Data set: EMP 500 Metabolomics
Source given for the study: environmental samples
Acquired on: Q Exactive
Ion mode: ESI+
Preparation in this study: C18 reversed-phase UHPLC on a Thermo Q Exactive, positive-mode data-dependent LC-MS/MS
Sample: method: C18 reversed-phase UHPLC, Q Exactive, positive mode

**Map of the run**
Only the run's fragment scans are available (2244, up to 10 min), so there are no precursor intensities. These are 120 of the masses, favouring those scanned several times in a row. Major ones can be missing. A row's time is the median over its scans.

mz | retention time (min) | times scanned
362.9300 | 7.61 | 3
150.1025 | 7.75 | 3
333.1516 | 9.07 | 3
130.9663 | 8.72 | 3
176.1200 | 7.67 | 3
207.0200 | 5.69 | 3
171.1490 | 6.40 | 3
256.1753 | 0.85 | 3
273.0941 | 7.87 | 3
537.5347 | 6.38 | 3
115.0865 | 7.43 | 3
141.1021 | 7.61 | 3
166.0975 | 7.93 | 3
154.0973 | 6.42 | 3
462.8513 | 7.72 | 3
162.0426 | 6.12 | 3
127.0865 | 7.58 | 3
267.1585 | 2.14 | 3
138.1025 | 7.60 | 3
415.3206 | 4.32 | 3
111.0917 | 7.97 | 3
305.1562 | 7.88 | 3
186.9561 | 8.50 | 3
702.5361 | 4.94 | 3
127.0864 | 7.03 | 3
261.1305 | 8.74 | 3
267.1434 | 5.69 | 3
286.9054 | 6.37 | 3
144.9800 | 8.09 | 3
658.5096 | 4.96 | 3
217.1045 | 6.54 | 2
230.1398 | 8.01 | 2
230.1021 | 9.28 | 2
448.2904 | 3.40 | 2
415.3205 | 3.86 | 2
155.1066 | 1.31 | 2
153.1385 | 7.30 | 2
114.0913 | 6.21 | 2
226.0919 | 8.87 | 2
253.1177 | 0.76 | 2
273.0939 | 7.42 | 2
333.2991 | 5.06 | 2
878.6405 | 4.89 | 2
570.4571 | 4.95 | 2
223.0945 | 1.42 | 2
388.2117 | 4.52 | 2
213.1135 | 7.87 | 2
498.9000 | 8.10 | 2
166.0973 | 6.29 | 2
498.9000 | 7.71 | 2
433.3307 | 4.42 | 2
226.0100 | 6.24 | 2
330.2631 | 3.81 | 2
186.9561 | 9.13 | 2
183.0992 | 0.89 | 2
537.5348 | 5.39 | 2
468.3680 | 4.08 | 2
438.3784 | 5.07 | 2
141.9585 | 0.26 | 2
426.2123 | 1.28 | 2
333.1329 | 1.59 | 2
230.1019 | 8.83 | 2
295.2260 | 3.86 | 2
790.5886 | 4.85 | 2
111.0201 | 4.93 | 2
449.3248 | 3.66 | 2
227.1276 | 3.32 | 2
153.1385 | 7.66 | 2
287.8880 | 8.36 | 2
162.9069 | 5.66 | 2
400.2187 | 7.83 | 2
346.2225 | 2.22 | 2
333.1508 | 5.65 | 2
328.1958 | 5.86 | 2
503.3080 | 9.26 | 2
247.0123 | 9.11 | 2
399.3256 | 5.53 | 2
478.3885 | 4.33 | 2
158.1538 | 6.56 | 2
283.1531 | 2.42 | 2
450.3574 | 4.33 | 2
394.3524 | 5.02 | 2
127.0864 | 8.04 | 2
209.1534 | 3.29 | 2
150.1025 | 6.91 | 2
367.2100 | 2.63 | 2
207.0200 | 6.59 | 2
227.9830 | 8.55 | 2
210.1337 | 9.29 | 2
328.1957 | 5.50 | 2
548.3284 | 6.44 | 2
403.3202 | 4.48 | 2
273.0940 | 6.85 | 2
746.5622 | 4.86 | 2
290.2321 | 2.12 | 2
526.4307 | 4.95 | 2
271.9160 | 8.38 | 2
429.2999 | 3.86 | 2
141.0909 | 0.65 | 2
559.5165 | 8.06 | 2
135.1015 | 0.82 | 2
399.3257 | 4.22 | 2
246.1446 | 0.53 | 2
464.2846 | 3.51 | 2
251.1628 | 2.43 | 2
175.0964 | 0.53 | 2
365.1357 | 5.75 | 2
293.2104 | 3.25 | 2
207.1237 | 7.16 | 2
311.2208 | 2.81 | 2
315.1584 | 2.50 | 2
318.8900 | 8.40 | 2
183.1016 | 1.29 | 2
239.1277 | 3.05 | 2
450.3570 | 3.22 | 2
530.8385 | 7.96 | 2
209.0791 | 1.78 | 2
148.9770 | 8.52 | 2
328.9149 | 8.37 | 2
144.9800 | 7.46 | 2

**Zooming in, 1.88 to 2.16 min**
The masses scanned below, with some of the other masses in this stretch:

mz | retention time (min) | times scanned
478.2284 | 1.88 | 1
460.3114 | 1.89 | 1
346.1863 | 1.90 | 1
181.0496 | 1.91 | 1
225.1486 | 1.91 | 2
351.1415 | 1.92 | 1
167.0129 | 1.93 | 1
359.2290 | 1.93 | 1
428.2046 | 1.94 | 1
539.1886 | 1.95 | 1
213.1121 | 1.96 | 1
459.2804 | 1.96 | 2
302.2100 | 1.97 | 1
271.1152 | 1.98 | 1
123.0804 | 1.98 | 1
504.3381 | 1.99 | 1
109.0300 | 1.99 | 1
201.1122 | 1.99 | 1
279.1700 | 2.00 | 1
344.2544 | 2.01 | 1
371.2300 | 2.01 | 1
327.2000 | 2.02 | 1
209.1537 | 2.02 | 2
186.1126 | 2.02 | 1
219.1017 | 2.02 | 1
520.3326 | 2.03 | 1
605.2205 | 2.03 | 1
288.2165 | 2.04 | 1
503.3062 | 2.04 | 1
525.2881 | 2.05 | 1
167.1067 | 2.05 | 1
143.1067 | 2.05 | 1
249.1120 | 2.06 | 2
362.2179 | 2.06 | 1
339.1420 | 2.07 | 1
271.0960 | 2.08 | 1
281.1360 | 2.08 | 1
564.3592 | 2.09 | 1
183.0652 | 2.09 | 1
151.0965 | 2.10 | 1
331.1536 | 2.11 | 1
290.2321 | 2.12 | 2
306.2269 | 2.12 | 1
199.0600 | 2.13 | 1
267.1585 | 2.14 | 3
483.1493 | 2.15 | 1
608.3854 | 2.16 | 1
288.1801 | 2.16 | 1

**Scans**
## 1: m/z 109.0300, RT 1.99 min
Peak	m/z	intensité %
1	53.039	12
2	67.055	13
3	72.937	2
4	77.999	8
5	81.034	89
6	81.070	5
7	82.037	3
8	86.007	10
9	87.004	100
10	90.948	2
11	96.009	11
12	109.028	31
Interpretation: Likely formula C6H4O2 ([M+H]+, ion C6H5O2+). Much of the strong signal is not assigned to this ion.

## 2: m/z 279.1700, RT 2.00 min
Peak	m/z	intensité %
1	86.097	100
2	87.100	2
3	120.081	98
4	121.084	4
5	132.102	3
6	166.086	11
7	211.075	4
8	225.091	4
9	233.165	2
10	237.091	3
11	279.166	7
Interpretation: C15H22N2O3, seen as [M+H]+. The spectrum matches H-Leu-Phe-OH, CC(C)CC(N)C(=O)NC(Cc1ccccc1)C(=O)O (MSI level 2). The isomer H-Phe-Leu-OH (CC(C)CC(NC(=O)C(N)Cc1ccccc1)C(=O)O) fits about as well. Compound class: Carboxylic acids and derivatives.
Peaks:
- 86.097 C5H12N+
- 120.081 C8H10N+
- 166.086 C9H12NO2+

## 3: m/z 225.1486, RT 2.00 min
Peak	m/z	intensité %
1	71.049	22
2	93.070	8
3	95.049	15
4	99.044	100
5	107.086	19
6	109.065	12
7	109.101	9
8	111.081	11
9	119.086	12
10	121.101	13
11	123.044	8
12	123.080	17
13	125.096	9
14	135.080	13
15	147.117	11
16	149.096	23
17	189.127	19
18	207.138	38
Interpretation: Ion formula C13H21O3+; adduct and structure open.
Peaks:
- 71.049 C4H7O+
- 93.070 C7H9+
- 95.049 C6H7O+
- 99.044 C5H7O2+
- 107.086 C8H11+
- 109.065 C7H9O+
- 109.101 C8H13+
- 111.081 C7H11O+
- 119.086 C9H11+
- 121.101 C9H13+
- 123.044 C7H7O2+
- 123.080 C8H11O+
- 125.096 C8H13O+
- 135.080 C9H11O+ (loss of C4H10O2)
- 147.117 C11H15+ (loss of C2H6O3)
- 149.096 C10H13O+ (loss of C3H8O2)
- 189.127 C13H17O+ (loss of 2 H2O)
- 207.138 C13H19O2+ (loss of H2O)

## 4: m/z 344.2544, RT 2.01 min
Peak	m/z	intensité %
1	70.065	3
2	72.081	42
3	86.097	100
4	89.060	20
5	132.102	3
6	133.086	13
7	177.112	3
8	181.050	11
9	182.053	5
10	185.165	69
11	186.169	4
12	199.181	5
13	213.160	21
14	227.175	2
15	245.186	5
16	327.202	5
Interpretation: Likely formula C17H33N3O4 ([M+H]+, ion C17H34N3O4+). Class: Polypeptides.
Structure candidates for C17H33N3O4 [M+H]+, most likely first:
- Val-Ile-Ile, CCC(C)C(NC(=O)C(NC(=O)C(N)C(C)C)C(C)CC)C(=O)O (6%)
- Val-Ile-Leu, CCC(C)C(NC(=O)C(N)C(C)C)C(=O)NC(CC(C)C)C(=O)O (4%)
- Val-Leu-Ile, CCC(C)C(NC(=O)C(CC(C)C)NC(=O)C(N)C(C)C)C(=O)O (3%)
- something else (87%)
Peaks:
- 72.081 C4H10N+
- 86.097 C5H12N+
- 181.050 C9H9O4+
- 185.165 C10H21N2O+
- 199.181 C11H23N2O+
- 213.160 C11H21N2O2+
- 245.186 C12H25N2O3+ (loss of C5H9NO)

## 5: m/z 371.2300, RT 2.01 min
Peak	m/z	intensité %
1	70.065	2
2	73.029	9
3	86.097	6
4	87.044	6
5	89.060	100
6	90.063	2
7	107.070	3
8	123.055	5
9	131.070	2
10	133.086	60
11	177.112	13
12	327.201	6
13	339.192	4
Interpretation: [M+H]+ of C16H34O9; probably Octaethylene glycol, OCCOCCOCCOCCOCCOCCOCCOCCO or a near isomer.
Structure candidates for C16H34O9 [M+H]+, most likely first:
- Octaethylene glycol, OCCOCCOCCOCCOCCOCCOCCOCCO (46%)
- something else (54%)
Peaks:
- 73.029 C3H5O2+
- 87.044 C4H7O2+
- 89.060 C4H9O2+
- 133.086 C6H13O3+
- 177.112 C8H17O4+
- 327.201 C14H31O8+ (loss of C2H4O)

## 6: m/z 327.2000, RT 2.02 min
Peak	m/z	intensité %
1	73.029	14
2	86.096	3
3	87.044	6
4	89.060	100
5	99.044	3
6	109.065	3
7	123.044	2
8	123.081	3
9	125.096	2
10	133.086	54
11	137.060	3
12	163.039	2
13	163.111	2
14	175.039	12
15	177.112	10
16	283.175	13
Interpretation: Ion formula C14H31O8+; adduct and structure open. Class: Organooxygen compounds. Possibly formed in the source.
Peaks:
- 73.029 C3H5O2+
- 87.044 C4H7O2+
- 89.060 C4H9O2+
- 133.086 C6H13O3+
- 177.112 C8H17O4+
- 283.175 C12H27O7+ (loss of C2H4O)

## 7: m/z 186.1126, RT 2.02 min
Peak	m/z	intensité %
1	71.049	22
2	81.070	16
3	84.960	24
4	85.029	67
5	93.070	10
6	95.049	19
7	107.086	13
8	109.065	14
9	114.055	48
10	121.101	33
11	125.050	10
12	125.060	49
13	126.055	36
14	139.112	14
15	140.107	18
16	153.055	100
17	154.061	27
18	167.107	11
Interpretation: Ion formula probably C9H16NO3+.
Peaks:
- 71.049 C4H7O+
- 81.070 C6H9+
- 85.029 C4H5O2+
- 93.070 C7H9+ (loss of C2H7NO3)
- 95.049 C6H7O+ (loss of C3H9NO2)
- 107.086 C8H11+ (loss of CH5NO3)
- 109.065 C7H9O+ (loss of C2H7NO2)
- 114.055 C5H8NO2+ (loss of C4H8O)
- 125.060 C7H9O2+ (loss of C2H7NO)
- 126.055 C6H8NO2+ (loss of C3H8O)
- 140.107 C8H14NO+ (loss of CH2O2)

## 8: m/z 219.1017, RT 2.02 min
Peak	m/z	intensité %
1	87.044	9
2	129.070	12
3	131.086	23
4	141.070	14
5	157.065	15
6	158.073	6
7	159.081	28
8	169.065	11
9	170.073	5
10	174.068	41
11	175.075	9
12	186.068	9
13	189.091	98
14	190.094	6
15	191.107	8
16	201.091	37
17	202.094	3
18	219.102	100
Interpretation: Ion formula C13H15O3+; adduct and structure open.
Peaks:
- 87.044 C4H7O2+
- 129.070 C10H9+ (loss of C3H6O3)
- 131.086 C10H11+ (loss of C3H4O3)
- 141.070 C11H9+ (loss of C2H6O3)
- 157.065 C11H9O+ (loss of C2H6O2)
- 159.081 C11H11O+ (loss of C2H4O2)
- 169.065 C12H9O+
- 174.068 C11H10O2+•
- 175.075 C11H11O2+ (loss of C2H4O)
- 189.091 C12H13O2+ (loss of CH2O)
- 191.107 C12H15O2+ (loss of CO)
- 201.091 C13H13O2+ (loss of H2O)
- 219.102 C13H15O3+ precursor

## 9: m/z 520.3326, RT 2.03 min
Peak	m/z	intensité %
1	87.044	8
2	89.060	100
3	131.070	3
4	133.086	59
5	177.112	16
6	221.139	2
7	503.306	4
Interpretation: Putatively undecaethylene glycol (C22H46O12, [M+NH4]+): OCCOCCOCCOCCOCCOCCOCCOCCOCCOCCOCCO. Compound class: Organic oxygen compounds / Organooxygen compounds.
Peaks:
- 87.044 C4H7O2+
- 89.060 C4H9O2+ (*CCOCCO)
- 131.070 C6H11O3+
- 133.086 C6H13O3+ (*CCOCCOCCO)
- 177.112 C8H17O4+ (*CCOCCOCCOCCO)
- 221.139 C10H21O5+ (*CCOCCOCCOCCOCCO)
- 503.306 C22H47O12+ (loss of NH3)

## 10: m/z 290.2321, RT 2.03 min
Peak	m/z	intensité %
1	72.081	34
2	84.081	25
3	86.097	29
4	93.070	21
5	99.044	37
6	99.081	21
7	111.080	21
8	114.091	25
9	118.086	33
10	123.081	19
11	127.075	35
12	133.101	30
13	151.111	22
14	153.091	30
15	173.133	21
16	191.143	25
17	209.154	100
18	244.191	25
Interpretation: Ion formula probably C15H32NO4+. A better scan would help confirm this.
Peaks:
- 93.070 C7H9+
- 99.044 C5H7O2+
- 99.081 C6H11O+
- 111.080 C7H11O+
- 123.081 C8H11O+
- 127.075 C7H11O2+
- 133.101 C10H13+
- 151.111 C10H15O+
- 153.091 C9H13O2+
- 173.133 C13H17+
- 191.143 C13H19O+
- 209.154 C13H21O2+
- 244.191 C13H26NO3+ (loss of C2H6O)

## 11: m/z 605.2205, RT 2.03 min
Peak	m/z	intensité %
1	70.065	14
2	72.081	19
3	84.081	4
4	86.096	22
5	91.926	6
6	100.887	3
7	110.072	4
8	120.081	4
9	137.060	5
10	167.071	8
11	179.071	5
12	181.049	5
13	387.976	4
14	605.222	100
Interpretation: Low-mass fragments fit 167.071 C9H11O3+, 120.081 C8H10N+, 86.096 C5H12N+, 84.081 C5H10N+, 72.081 C4H10N+, 70.065 C4H8N+. Commonly read as 120.081 (phenylalanine immonium), 86.096 (leucine or isoleucine immonium), 84.081 (lysine or pipecolate immonium), though other structures fit.

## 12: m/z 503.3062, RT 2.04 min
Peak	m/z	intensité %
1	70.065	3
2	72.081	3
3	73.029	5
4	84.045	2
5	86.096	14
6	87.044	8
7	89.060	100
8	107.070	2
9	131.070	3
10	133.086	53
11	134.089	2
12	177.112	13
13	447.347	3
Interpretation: Level 2: undecaethylene glycol | C22H46O12 | [M+H]+ | OCCOCCOCCOCCOCCOCCOCCOCCOCCOCCOCCO. Compound class: Organic oxygen compounds / Organooxygen compounds.
Peaks:
- 87.044 C4H7O2+
- 89.060 C4H9O2+ (*CCOCCO)
- 107.070 C4H11O3+ (*OCCOCCO)
- 131.070 C6H11O3+
- 133.086 C6H13O3+ (*CCOCCOCCO)
- 177.112 C8H17O4+ (*CCOCCOCCOCCO)

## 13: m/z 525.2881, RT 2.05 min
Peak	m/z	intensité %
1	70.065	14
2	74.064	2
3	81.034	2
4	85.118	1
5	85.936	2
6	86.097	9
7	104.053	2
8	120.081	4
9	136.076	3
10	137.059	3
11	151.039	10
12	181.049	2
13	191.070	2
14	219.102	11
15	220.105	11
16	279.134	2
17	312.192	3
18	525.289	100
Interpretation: Comes out with scan 12, and together they fit one molecule, C22H46O12, as [M+H]+ there and [M+Na]+ here. Without that clue: Low-mass fragments fit 136.076 C8H10NO+, 120.081 C8H10N+, 86.097 C5H12N+, 81.034 C5H5O+, 70.065 C4H8N+. Commonly read as 136.076 (tyrosine immonium), 120.081 (phenylalanine immonium), 86.097 (leucine or isoleucine immonium), though other structures fit.

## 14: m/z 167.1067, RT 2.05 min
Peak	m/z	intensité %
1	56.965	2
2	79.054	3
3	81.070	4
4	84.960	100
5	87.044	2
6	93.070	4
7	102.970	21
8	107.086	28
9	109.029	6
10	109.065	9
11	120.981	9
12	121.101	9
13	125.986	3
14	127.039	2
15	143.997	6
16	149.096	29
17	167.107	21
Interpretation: Likely formula C10H14O2 ([M+H]+, ion C10H15O2+). Much of the strong signal is not assigned to this ion.

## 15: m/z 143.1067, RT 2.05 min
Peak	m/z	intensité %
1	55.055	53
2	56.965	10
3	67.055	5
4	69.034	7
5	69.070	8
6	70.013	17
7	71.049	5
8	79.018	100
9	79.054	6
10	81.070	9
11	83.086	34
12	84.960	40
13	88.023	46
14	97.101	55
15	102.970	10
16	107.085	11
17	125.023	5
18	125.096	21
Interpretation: Ion formula C8H15O2+; adduct and structure open. Possibly formed in the source. Much of the strong signal is not assigned to this ion.

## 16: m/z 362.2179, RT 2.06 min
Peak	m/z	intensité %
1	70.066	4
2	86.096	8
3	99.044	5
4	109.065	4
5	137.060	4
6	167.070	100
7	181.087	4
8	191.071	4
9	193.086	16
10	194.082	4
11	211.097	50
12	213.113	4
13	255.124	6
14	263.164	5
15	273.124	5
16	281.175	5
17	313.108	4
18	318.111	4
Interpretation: Ion formula probably C17H32NO7+. This spectrum alone may not be enough to confirm it.
Peaks:
- 99.044 C5H7O2+
- 167.070 C9H11O3+
- 191.071 C11H11O3+
- 193.086 C11H13O3+
- 213.113 C11H17O4+
- 263.164 C16H23O3+
- 281.175 C16H25O4+

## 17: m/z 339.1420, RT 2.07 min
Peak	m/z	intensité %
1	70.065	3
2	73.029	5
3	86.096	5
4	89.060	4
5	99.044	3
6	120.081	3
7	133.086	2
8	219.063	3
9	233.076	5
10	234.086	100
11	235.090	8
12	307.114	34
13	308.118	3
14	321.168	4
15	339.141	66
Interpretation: Ion formula probably C15H24NaO7+.
Peaks:
- 73.029 C3H5O2+
- 89.060 C4H9O2+
- 234.086 C11H15NaO4+•
- 307.114 C14H20NaO6+ (loss of CH4O)
- 339.141 C15H24NaO7+ precursor

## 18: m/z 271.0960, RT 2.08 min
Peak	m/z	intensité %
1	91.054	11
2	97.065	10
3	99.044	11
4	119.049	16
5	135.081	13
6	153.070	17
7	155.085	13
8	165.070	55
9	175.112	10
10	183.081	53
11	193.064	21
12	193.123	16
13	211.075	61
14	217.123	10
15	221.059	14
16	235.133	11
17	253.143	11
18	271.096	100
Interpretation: Likely formula C16H14O4 ([M+H]+, ion C16H15O4+). Class: Stilbenes.
Structure candidates for C16H14O4 [M+H]+, most likely first:
- COc1cc(C=Cc2ccc(O)c(C=O)c2)ccc1O (12%)
- COc1cc(C=Cc2ccc(O)cc2)cc(C=O)c1O (in silico) (5%)
- something else (83%)
Peaks:
- 91.054 C7H7+
- 97.065 C6H9O+
- 99.044 C5H7O2+
- 119.049 C8H7O+
- 135.081 C9H11O+
- 153.070 C12H9+
- 155.085 C12H11+
- 165.070 C13H9+
- 183.081 C13H11O+ (loss of C3H4O3)
- 193.064 C14H9O+ (loss of C2H6O3)
- 211.075 C14H11O2+ (loss of C2H4O2)
- 221.059 C15H9O2+
- 271.096 C16H15O4+ precursor

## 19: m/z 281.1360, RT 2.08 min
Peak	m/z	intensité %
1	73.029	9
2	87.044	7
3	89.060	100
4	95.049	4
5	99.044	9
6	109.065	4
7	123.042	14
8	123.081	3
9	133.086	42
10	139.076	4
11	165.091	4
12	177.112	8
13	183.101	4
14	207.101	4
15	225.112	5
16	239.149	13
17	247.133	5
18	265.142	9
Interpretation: Low-mass fragments fit 133.086 C6H13O3+, 89.060 C4H9O2+, 87.044 C4H7O2+, 73.029 C3H5O2+. Commonly read as 133.086 (polyethylene glycol unit), 89.060 (polyethylene glycol unit), though other structures fit.

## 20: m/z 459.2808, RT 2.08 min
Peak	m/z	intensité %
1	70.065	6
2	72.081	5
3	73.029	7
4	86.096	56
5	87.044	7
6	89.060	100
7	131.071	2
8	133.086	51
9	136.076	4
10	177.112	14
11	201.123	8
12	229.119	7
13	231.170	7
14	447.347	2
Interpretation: Low-mass fragments fit 133.086 C6H13O3+, 89.060 C4H9O2+, 87.044 C4H7O2+, 86.096 C5H12N+, 73.029 C3H5O2+, 72.081 C4H10N+, 70.065 C4H8N+. Commonly read as 133.086 (polyethylene glycol unit), 89.060 (polyethylene glycol unit), 86.096 (leucine or isoleucine immonium), though other structures fit. Candidate ion formulas, none certain: C21H39N4O7+, score 0.15.

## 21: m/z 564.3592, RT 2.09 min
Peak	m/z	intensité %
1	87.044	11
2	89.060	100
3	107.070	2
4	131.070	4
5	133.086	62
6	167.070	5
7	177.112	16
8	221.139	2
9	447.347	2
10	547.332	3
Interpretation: Putatively dodecaethylene glycol (C24H50O13, [M+NH4]+): OCCOCCOCCOCCOCCOCCOCCOCCOCCOCCOCCOCCO. Compound class: Organic oxygen compounds / Organooxygen compounds.
Peaks:
- 87.044 C4H7O2+
- 89.060 C4H9O2+ (*CCOCCO)
- 131.070 C6H11O3+
- 133.086 C6H13O3+ (*CCOCCOCCO)
- 177.112 C8H17O4+ (*CCOCCOCCOCCO)
- 221.139 C10H21O5+ (*CCOCCOCCOCCOCCO)
- 547.332 C24H51O13+ (loss of NH3)

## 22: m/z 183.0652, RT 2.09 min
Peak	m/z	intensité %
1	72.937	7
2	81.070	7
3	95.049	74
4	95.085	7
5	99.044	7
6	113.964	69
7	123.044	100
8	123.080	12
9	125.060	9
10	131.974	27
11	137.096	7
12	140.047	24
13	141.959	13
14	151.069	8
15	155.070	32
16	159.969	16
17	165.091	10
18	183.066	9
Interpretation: [M+H]+ of C9H10O4; a weak lead is Syringaldehyde, COc1cc(C=O)cc(OC)c1O or something close to it. Class: Phenols.
Structure candidates for C9H10O4 [M+H]+, most likely first:
- Syringaldehyde, COc1cc(C=O)cc(OC)c1O (19%)
- something else (81%)
Peaks:
- 81.070 C6H9+
- 95.049 C6H7O+ (loss of C3H4O3)
- 95.085 C7H11+ (loss of C2O4)
- 99.044 C5H7O2+ (loss of C4H4O2)
- 123.044 C7H7O2+ (loss of C2H4O2)
- 125.060 C7H9O2+ (loss of C2H2O2)
- 140.047 C7H8O3+•
- 155.070 C8H11O3+ (loss of CO)
- 183.066 C9H11O4+ precursor

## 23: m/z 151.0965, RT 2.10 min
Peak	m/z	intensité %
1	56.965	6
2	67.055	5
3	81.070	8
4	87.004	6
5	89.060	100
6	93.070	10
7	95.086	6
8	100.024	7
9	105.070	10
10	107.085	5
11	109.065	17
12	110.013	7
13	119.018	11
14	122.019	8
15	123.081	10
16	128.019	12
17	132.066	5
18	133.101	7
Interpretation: Likely formula C6H14O4 ([M+H]+, ion C6H15O4+). A better scan would help confirm this.
Structure candidates for C6H14O4 [M+H]+, most likely first:
- Triethylene glycol, OCCOCCOCCO (29%)
- 4-(1-hydroxyethoxy)butane-1,3-diol, CC(O)OCC(O)CCO (6%)
- something else (65%)
Peaks:
- 67.055 C5H7+
- 89.060 C4H9O2+ (loss of C2H6O2)

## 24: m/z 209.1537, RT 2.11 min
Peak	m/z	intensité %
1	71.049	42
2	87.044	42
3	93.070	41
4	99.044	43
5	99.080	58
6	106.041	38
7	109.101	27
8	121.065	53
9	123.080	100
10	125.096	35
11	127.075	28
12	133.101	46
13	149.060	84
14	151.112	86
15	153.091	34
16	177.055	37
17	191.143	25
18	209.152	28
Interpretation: Likely formula C13H20O2 ([M+H]+, ion C13H21O2+).
Structure candidates for C13H20O2 [M+H]+, most likely first:
- CC(=O)C=CC12OC1(C)CCCC2(C)C (11%)
- 3,5,5-trimethyl-4-(3-oxobutyl)cyclohex-2-en-1-one, CC(=O)CCC1C(C)=CC(=O)CC1(C)C (9%)
- something else (80%)
Peaks:
- 71.049 C4H7O+
- 87.044 C4H7O2+
- 93.070 C7H9+
- 99.044 C5H7O2+
- 99.080 C6H11O+
- 106.041 C7H6O+•
- 109.101 C8H13+
- 121.065 C8H9O+ (loss of C5H12O)
- 123.080 C8H11O+ (loss of C5H10O)
- 125.096 C8H13O+ (loss of C5H8O)
- 127.075 C7H11O2+ (loss of C6H10)
- 133.101 C10H13+ (loss of C3H8O2)
- 151.112 C10H15O+ (loss of C3H6O)
- 153.091 C9H13O2+ (loss of C4H8)
- 191.143 C13H19O+ (loss of H2O)
- 209.152 C13H21O2+ precursor

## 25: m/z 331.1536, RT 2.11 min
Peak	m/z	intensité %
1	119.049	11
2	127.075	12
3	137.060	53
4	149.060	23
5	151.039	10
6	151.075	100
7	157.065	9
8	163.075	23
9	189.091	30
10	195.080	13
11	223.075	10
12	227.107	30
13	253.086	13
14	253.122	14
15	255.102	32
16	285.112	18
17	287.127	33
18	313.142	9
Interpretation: Ion formula C19H23O5+; adduct and structure open.
Peaks:
- 119.049 C8H7O+
- 127.075 C7H11O2+
- 137.060 C8H9O2+
- 149.060 C9H9O2+
- 151.039 C8H7O3+
- 151.075 C9H11O2+
- 157.065 C11H9O+
- 163.075 C10H11O2+
- 189.091 C12H13O2+
- 195.080 C14H11O+
- 227.107 C15H15O2+
- 253.086 C16H13O3+
- 253.122 C17H17O2+ (loss of C2H6O3)
- 255.102 C16H15O3+ (loss of C3H8O2)
- 285.112 C17H17O4+ (loss of C2H6O)
- 287.127 C17H19O4+ (loss of C2H4O)
- 313.142 C19H21O4+ (loss of H2O)

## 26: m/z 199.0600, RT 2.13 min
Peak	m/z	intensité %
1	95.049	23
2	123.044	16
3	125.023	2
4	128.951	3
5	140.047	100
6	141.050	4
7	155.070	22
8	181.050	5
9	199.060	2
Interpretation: [M+H]+ of Syringic acid (C9H10O5); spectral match. COc1cc(C(=O)O)cc(OC)c1O. Class: Benzenoids / Benzene and substituted derivatives.
Peaks:
- 95.049 C6H7O+
- 123.044 C7H7O2+ (loss of C2H4O3)
- 125.023 C6H5O3+ (loss of C3H6O2)
- 140.047 C7H8O3+•
- 155.070 C8H11O3+ (loss of CO2)
- 181.050 C9H9O4+ (loss of H2O)
- 199.060 C9H11O5+ precursor

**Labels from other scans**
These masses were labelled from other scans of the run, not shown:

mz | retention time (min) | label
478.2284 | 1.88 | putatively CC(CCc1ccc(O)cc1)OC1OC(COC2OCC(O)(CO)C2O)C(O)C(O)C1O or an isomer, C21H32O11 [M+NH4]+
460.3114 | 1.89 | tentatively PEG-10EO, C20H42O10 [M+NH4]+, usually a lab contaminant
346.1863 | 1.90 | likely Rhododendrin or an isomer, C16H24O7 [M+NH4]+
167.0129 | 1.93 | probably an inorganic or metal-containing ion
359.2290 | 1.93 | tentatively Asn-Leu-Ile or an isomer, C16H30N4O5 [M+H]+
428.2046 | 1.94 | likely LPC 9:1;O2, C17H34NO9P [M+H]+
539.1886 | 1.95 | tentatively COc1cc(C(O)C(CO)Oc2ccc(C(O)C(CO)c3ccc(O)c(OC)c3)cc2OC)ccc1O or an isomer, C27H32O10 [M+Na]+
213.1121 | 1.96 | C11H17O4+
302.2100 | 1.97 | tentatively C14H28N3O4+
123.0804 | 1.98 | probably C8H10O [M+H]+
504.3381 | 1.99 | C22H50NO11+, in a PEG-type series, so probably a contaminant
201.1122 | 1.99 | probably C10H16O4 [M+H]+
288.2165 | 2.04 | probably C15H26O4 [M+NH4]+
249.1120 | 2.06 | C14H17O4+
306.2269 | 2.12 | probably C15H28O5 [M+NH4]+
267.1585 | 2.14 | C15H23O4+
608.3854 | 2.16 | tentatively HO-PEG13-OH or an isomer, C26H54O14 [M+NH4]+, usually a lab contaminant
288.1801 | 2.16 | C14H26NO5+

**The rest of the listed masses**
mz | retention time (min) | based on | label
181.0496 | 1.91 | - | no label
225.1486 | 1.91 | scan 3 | C13H21O3+
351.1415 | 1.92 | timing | probably [M+Na]+ of the molecule that gives 346.1863 (likely Rhododendrin or an isomer)
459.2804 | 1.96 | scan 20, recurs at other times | no label (perhaps background, or a peak's tail)
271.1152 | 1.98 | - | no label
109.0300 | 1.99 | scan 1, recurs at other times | probably C6H4O2 [M+H]+ (the spectrum may be mixed) (perhaps background, or a peak's tail)
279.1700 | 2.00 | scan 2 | putatively H-Leu-Phe-OH or an isomer, C15H22N2O3 [M+H]+
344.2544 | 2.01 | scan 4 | probably C17H33N3O4 [M+H]+
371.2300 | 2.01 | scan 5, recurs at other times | likely Octaethylene glycol or an isomer, C16H34O9 [M+H]+, usually a lab contaminant (perhaps background, or a peak's tail)
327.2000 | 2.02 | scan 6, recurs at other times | C14H31O8+ (perhaps background, or a peak's tail)
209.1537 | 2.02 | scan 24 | probably C13H20O2 [M+H]+
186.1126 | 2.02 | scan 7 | tentatively C9H16NO3+
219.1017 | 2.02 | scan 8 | C13H15O3+
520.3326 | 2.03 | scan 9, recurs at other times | putatively undecaethylene glycol, C22H46O12 [M+NH4]+, usually a lab contaminant (perhaps background, or a peak's tail)
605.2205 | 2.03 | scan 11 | no label
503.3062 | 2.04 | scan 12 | putatively undecaethylene glycol, C22H46O12 [M+H]+, usually a lab contaminant
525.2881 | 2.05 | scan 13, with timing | probably [M+Na]+ of the molecule that gives 503.3062 (putatively undecaethylene glycol), usually a lab contaminant
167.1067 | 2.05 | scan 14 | probably C10H14O2 [M+H]+ (the spectrum may be mixed)
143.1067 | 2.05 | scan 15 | probably C8H15O2+ (the spectrum may be mixed)
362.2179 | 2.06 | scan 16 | tentatively C17H32NO7+
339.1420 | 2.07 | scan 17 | tentatively C15H24NaO7+
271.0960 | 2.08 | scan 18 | probably C16H14O4 [M+H]+
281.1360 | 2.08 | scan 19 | no label
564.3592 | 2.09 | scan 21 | putatively dodecaethylene glycol, C24H50O13 [M+NH4]+, usually a lab contaminant
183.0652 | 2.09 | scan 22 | tentatively Syringaldehyde or an isomer, C9H10O4 [M+H]+
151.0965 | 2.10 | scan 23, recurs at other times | probably C6H14O4 [M+H]+ (perhaps background, or a peak's tail)
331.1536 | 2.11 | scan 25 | C19H23O5+
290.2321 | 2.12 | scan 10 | tentatively C15H32NO4+
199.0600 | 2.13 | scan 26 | putatively Syringic acid, C9H10O5 [M+H]+
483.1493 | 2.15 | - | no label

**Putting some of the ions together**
- At 1.90 min, 2 masses probably come from one molecule, likely Rhododendrin or an isomer (C16H24O7): 346.1863 [M+NH4]+ and 351.1415 [M+Na]+.
- At 2.04 min, 2 masses probably come from one molecule, putatively undecaethylene glycol (C22H46O12), usually a lab contaminant: 503.3062 [M+H]+ and 525.2881 [M+Na]+.